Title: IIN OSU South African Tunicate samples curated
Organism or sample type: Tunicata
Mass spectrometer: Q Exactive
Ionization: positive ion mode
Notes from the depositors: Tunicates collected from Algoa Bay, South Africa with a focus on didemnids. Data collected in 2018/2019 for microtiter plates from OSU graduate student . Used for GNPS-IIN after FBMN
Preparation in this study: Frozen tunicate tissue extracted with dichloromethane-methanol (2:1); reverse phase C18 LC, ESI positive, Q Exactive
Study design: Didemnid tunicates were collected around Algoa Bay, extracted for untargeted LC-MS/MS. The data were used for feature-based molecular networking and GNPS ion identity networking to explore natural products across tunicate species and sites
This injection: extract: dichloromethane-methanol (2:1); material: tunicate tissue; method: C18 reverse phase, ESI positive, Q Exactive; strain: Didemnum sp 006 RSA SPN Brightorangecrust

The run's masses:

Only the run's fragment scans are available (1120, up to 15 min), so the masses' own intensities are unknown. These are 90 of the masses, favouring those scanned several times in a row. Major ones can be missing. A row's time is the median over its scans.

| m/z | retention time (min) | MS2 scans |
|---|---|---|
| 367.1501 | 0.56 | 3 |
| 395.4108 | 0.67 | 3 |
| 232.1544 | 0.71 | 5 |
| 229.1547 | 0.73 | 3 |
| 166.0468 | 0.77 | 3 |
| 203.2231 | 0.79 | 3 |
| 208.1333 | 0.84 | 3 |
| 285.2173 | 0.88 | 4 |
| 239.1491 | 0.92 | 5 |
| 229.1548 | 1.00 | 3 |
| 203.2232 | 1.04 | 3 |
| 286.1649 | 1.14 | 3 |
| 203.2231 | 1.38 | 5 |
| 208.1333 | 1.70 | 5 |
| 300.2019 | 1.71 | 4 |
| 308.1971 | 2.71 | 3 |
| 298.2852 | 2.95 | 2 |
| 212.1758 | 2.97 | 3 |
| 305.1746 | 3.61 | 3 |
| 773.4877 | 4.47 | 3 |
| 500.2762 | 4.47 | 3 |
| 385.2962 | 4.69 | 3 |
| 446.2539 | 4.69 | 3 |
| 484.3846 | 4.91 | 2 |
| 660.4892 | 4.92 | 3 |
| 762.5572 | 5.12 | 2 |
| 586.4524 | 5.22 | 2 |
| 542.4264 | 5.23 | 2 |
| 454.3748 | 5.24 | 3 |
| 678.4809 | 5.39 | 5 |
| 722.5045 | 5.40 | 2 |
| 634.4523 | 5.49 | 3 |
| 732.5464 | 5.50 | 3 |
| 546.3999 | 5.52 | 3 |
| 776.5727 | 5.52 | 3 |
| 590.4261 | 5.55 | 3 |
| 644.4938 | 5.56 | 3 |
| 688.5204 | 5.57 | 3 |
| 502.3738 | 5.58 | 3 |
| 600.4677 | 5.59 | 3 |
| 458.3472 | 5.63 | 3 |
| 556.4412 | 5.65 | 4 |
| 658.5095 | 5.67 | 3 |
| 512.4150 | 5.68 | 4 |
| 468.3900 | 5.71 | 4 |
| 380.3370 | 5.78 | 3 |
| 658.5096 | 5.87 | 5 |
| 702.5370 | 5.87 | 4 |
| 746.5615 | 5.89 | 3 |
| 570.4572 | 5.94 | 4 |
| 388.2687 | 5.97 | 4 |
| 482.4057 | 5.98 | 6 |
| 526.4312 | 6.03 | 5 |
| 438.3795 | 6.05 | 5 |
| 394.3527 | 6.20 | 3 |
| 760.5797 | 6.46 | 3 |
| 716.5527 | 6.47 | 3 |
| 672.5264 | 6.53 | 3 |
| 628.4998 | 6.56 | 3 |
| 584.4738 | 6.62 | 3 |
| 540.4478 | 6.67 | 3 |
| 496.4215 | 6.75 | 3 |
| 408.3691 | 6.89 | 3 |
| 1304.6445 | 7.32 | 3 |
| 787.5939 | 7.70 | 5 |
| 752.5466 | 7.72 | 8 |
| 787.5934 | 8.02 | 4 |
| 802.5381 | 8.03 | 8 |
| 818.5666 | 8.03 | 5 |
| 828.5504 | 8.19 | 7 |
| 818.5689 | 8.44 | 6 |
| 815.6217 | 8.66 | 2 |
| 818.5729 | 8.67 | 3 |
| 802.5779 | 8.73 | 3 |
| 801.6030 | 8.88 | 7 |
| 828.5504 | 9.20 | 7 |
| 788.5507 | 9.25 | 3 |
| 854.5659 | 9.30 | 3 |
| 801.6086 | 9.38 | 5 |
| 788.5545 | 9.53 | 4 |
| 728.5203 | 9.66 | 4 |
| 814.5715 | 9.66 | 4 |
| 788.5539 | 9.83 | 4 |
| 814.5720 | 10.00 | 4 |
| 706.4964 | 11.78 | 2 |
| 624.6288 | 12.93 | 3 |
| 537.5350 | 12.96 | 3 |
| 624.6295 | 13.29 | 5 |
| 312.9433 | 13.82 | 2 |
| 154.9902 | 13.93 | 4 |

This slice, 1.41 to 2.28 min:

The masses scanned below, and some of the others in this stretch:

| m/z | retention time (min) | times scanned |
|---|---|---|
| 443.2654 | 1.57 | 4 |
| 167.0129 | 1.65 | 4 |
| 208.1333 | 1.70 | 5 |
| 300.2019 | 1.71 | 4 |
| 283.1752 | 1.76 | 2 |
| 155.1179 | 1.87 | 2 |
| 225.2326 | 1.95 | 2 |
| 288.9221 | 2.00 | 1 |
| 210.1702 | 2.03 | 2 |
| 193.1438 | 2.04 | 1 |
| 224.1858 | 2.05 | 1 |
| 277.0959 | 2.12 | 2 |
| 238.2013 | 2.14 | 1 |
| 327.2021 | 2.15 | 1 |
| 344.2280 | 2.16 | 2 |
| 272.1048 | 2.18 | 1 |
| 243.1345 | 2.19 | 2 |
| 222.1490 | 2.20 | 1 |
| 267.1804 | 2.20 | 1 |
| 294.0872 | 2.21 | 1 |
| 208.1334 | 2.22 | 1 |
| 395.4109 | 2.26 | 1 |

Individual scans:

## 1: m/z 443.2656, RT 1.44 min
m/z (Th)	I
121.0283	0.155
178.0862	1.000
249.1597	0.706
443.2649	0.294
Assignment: Ion C24H35N4O4+, likely [M+H]+ of C24H34N4O4; structure open.
Assigned peaks: 121.0283: C7H5O2+; 178.0862: C10H12NO2+; 249.1597: C14H21N2O2+; 443.2649: C24H35N4O4+ (precursor)
Structure candidates for C24H34N4O4 [M+H]+, most likely first: O=C(NCCCNCCCCNCCCNC(=O)c1ccccc1O)c1ccccc1O 0.23; O=C(NCCCNCCCCNCCCNC(=O)c1ccc(O)cc1)c1ccc(O)cc1 (in silico) 0.09; none of these 0.68

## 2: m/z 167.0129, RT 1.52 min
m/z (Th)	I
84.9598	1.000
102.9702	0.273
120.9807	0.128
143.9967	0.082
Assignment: Likely inorganic or metal-containing ion.

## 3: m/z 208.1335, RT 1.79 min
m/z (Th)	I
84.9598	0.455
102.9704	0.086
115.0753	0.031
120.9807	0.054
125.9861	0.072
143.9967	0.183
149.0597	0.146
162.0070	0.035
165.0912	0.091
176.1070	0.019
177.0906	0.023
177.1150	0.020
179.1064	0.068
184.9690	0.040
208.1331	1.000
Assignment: Ion formula C12H18NO2+; adduct and structure open.

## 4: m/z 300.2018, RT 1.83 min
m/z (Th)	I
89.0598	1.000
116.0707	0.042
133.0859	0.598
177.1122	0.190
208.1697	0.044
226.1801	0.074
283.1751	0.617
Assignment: Best structure, with high confidence: Hexaethylene glycol, OCCOCCOCCOCCOCCOCCO (C12H26O7, [M+NH4]+).
Assigned peaks: 89.0598: C4H9O2+ from *CCOCCO; 133.0859: C6H13O3+ from *CCOCCOCCO; 283.1751: C12H27O7+
Structure candidates for C12H26O7 [M+NH4]+, most likely first: Hexaethylene glycol, OCCOCCOCCOCCOCCOCCO 0.94; none of these 0.06

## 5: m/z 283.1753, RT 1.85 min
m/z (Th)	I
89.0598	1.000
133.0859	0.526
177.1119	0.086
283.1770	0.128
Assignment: Appears at about the same time as scan 4, and together they fit one molecule, C12H26O7, as [M+NH4]+ there and [M+H]+ here. Best structure, with high confidence: Hexaethylene glycol, OCCOCCOCCOCCOCCOCCO (C12H26O7, [M+H]+). Class: Organooxygen compounds.
Assigned peaks: 89.0598: C4H9O2+ from *CCOCCO; 133.0859: C6H13O3+ from *CCOCCOCCO; 177.1119: C8H17O4+ from *CCOCCOCCOCCO; 283.1770: C12H27O7+ (precursor)
Structure candidates for C12H26O7 [M+H]+, most likely first: Hexaethylene glycol, OCCOCCOCCOCCOCCOCCO 0.94; none of these 0.06

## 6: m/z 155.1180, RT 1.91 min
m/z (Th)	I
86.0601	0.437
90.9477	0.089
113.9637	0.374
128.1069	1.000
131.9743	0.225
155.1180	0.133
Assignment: Ion C8H15N2O+, likely [M+H]+ of C8H14N2O; structure open.
Assigned peaks: 86.0601: C4H8NO+; 128.1069: C7H14NO+; 155.1180: C8H15N2O+ (precursor)
Structure candidates for C8H14N2O [M+H]+, most likely first: 4-propan-2-ylmorpholine-3-carbonitrile, CC(C)N1CCOCC1C#N 0.14; 2-methyl-2-morpholin-4-ylpropanenitrile, CC(C)(C#N)N1CCOCC1 0.03; none of these 0.83

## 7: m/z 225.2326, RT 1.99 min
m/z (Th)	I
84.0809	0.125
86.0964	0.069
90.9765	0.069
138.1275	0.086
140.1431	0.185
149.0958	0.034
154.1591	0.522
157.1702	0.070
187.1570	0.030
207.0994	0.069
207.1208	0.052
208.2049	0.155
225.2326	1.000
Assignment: Ion C14H29N2+, likely [M+H]+ of C14H28N2; structure open.
Assigned peaks: 84.0809: C5H10N+; 86.0964: C5H12N+; 138.1275: C9H16N+; 140.1431: C9H18N+; 154.1591: C10H20N+; 157.1702: C9H21N2+; 208.2049: C14H26N+; 225.2326: C14H29N2+ (precursor)

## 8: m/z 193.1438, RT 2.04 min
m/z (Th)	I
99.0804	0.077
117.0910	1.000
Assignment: Ion formula C9H21O4+; adduct and structure open.
Assigned peaks: 99.0804: C6H11O+; 117.0910: C6H13O2+

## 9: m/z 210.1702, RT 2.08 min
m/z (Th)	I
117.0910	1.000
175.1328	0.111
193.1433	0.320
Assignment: Ion C9H24NO4+, likely [M+NH4]+ of C9H20O4; structure open. Class: Organooxygen compounds.
Assigned peaks: 117.0910: C6H13O2+; 175.1328: C9H19O3+; 193.1433: C9H21O4+
Structure candidates for C9H20O4 [M+NH4]+, most likely first: 1-[2-(2-hydroxypropoxy)propoxy]propan-2-ol, CC(O)COCC(C)OCC(C)O 0.12; 3-[3-(3-hydroxypropoxy)propoxy]propan-1-ol, OCCCOCCCOCCCO 0.08; none of these 0.80

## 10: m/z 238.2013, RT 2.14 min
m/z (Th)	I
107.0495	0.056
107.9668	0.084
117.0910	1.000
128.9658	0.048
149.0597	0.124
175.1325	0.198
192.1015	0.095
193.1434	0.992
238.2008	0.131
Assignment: Ion formula probably C11H28NO4+. Class: Organooxygen compounds.
Assigned peaks: 117.0910: C6H13O2+; 175.1325: C9H19O3+; 193.1434: C9H21O4+; 238.2008: C11H28NO4+ (precursor)
Structure candidates for C11H24O4 [M+NH4]+, most likely first: 1-[1-(1-ethoxypropan-2-yloxy)propan-2-yloxy]propan-2-ol, CCOCC(C)OCC(C)OCC(C)O 0.13; 3-[3-(3-ethoxypropoxy)propoxy]propan-1-ol, CCOCCCOCCCOCCCO 0.05; none of these 0.82

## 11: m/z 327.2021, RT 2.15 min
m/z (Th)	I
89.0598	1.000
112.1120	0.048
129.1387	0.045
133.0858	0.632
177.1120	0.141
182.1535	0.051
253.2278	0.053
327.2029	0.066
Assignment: Best structure, with high confidence: heptaethylene glycol, OCCOCCOCCOCCOCCOCCOCCO (C14H30O8, [M+H]+). Class: Organooxygen compounds.
Assigned peaks: 89.0598: C4H9O2+ from *CCOCCO; 133.0858: C6H13O3+ from *CCOCCOCCO; 177.1120: C8H17O4+ from *CCOCCOCCOCCO; 327.2029: C14H31O8+ (precursor)
Structure candidates for C14H30O8 [M+H]+, most likely first: heptaethylene glycol, OCCOCCOCCOCCOCCOCCOCCO 0.96; none of these 0.04

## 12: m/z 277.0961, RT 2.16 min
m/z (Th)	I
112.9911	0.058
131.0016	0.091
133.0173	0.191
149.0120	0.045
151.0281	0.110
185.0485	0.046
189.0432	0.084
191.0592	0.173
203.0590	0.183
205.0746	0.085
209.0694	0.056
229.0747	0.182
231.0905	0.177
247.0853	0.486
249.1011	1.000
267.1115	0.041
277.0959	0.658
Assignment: Probably not a sample metabolite as such: calcium adduct ion, CaC10H21O6+.

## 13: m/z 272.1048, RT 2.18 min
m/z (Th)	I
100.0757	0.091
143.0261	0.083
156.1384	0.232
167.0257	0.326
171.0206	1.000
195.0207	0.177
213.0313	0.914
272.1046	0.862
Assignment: Ion formula probably C13H19ClNO3+.
Assigned peaks: 100.0757: C5H10NO+; 143.0261: C7H8ClO+; 156.1384: C9H18NO+; 167.0257: C9H8ClO+; 171.0206: C8H8ClO2+; 195.0207: C10H8ClO2+; 213.0313: C10H10ClO3+; 272.1046: C13H19ClNO3+ (precursor)
Structure candidates for C13H19ClNO3 [M]+, most likely first: COc1ccc(CC(C(=O)O)[N+](C)(C)C)cc1Cl (in silico) 0.16; none of these 0.84

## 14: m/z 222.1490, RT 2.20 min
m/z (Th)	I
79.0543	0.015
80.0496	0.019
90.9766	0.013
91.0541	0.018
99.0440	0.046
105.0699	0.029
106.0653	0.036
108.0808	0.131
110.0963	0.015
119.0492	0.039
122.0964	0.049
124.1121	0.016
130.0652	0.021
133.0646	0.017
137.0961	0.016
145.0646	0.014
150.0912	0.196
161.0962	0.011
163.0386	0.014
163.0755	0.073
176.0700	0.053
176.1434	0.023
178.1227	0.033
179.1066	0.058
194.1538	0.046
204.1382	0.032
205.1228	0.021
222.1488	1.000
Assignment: Ion formula C13H20NO2+; adduct and structure open.
Assigned peaks: 79.0543: C6H7+; 80.0496: C5H6N+; 91.0541: C7H7+; 99.0440: C5H7O2+; 105.0699: C8H9+; 106.0653: C7H8N+; 108.0808: C7H10N+; 110.0963: C7H12N+; 119.0492: C8H7O+; 122.0964: C8H12N+; 124.1121: C8H14N+; 133.0646: C9H9O+; 137.0961: C9H13O+; 145.0646: C10H9O+; 150.0912: C9H12NO+; 161.0962: C11H13O+; 163.0755: C10H11O2+; 176.1434: C12H18N+; 178.1227: C11H16NO+; 179.1066: C11H15O2+; 194.1538: C12H20NO+; 204.1382: C13H18NO+; 205.1228: C13H17O2+; 222.1488: C13H20NO2+ (precursor)

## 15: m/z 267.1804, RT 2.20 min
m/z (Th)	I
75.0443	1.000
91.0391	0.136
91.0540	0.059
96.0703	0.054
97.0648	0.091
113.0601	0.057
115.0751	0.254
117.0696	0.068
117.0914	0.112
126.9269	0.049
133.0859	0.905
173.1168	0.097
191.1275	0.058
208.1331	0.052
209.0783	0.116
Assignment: Ion C12H27O6+, likely [M+H]+ of C12H26O6; structure open.
Assigned peaks: 75.0443: C3H7O2+; 91.0391: C3H7O3+; 91.0540: C7H7+; 97.0648: C6H9O+; 113.0601: C6H9O2+; 115.0751: C6H11O2+; 117.0696: C9H9+; 117.0914: C6H13O2+; 133.0859: C6H13O3+; 173.1168: C9H17O3+; 191.1275: C9H19O4+
Structure candidates for C12H26O6 [M+H]+, most likely first: 1-[2,3-bis(2-hydroxypropoxy)propoxy]propan-2-ol, CC(O)COCC(COCC(C)O)OCC(C)O 0.17; CC(O)COCC(O)COCC(C)OCC(C)O (in silico) 0.07; 3-[2,3-bis(3-hydroxypropoxy)propoxy]propan-1-ol, OCCCOCC(COCCCO)OCCCO 0.04; 2-[2,3-bis(2-hydroxypropoxy)propoxy]propan-1-ol, CC(O)COCC(COC(C)CO)OCC(C)O 0.04; none of these 0.68

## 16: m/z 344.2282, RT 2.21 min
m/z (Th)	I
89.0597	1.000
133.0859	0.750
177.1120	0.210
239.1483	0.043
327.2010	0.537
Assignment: Comes out with scan 11, and the two masses fit one molecule, C14H30O8, as [M+H]+ there and [M+NH4]+ here. Best structure, with high confidence: heptaethylene glycol, OCCOCCOCCOCCOCCOCCOCCO (C14H30O8, [M+NH4]+). Class: Organooxygen compounds.
Assigned peaks: 89.0597: C4H9O2+ from *CCOCCO; 133.0859: C6H13O3+ from *CCOCCOCCO; 177.1120: C8H17O4+ from *CCOCCOCCOCCO; 239.1483: C10H23O6+ from *OCCOCCOCCOCCOCCO; 327.2010: C14H31O8+
Structure candidates for C14H30O8 [M+NH4]+, most likely first: heptaethylene glycol, OCCOCCOCCOCCOCCOCCOCCO 0.96; none of these 0.04

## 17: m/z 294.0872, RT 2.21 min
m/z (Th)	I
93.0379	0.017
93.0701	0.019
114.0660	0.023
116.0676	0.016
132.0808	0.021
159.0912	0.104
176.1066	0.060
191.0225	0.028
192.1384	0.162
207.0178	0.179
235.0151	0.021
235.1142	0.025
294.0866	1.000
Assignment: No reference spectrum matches. Candidate ion formulas, none certain: C12H18NNaO4P+, score 0.15. By mass alone: 132.0808 C9H10N+, 114.0660 C4H8N3O+, 93.0701 C7H9+.

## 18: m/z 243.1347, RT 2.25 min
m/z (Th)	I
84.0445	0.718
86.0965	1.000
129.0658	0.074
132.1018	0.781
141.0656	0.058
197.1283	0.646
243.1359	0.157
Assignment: Ion C11H19N2O4+, likely [M+H]+ of C11H18N2O4; structure open. Class: Carboxylic acids and derivatives.
Assigned peaks: 84.0445: C4H6NO+; 86.0965: C5H12N+; 129.0658: C5H9N2O2+; 132.1018: C6H14NO2+; 141.0656: C6H9N2O2+; 197.1283: C10H17N2O2+; 243.1359: C11H19N2O4+ (precursor)
Structure candidates for C11H18N2O4 [M+H]+, most likely first: 3-(5-butan-2-yl-3,6-dioxopiperazin-2-yl)propanoic acid, CCC(C)C1NC(=O)C(CCC(=O)O)NC1=O 0.07; PyroglutamylIsoleucine, CCC(C)C(NC(=O)C1CCC(=O)N1)C(=O)O 0.06; Pyroglutamylleucine, CC(C)CC(NC(=O)C1CCC(=O)N1)C(=O)O 0.05; none of these 0.82

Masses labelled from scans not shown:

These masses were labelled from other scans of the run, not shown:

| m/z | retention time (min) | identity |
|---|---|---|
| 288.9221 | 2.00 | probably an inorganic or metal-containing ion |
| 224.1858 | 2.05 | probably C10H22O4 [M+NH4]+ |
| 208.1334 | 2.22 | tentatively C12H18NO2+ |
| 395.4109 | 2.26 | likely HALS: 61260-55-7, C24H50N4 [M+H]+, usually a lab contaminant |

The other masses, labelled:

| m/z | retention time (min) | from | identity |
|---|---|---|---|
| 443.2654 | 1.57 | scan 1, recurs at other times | probably C24H34N4O4 [M+H]+ (perhaps background, or a peak's tail) |
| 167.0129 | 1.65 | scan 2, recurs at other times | probably an inorganic or metal-containing ion (perhaps background, or a peak's tail) |
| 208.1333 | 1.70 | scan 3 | probably C12H18NO2+ |
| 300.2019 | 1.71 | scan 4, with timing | probably [M+NH4]+ of the molecule that gives 283.1752 (Hexaethylene glycol), usually a lab contaminant |
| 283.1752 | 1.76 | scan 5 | Hexaethylene glycol, C12H26O7 [M+H]+, usually a lab contaminant |
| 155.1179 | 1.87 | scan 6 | probably C8H14N2O [M+H]+ |
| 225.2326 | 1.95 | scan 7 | probably C14H28N2 [M+H]+ |
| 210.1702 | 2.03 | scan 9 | probably C9H20O4 [M+NH4]+ |
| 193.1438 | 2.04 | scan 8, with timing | probably [M+H]+ of the molecule that gives 210.1702 (C9H20O4) |
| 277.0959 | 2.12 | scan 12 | probably a calcium adduct ion |
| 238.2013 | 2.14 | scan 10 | tentatively C11H28NO4+ |
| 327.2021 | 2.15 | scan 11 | heptaethylene glycol, C14H30O8 [M+H]+, usually a lab contaminant |
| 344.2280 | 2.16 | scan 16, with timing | probably [M+NH4]+ of the molecule that gives 327.2021 (heptaethylene glycol), usually a lab contaminant |
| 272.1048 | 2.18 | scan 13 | tentatively C13H19ClNO3+ |
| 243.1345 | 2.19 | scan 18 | probably C11H18N2O4 [M+H]+ |
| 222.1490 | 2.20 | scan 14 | C13H20NO2+ |
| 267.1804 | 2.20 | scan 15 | probably C12H26O6 [M+H]+ |
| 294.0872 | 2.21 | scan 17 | unassigned |

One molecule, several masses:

- At 1.76 min, 2 masses probably come from one molecule, Hexaethylene glycol (C12H26O7), usually a lab contaminant: 283.1752 [M+H]+ and 300.2019 [M+NH4]+.
- At 2.03 min, 2 masses probably come from one molecule, C9H20O4: 210.1702 [M+NH4]+ and 193.1438 [M+H]+.
- At 2.15 min, 2 masses probably come from one molecule, heptaethylene glycol (C14H30O8), usually a lab contaminant: 327.2021 [M+H]+ and 344.2280 [M+NH4]+.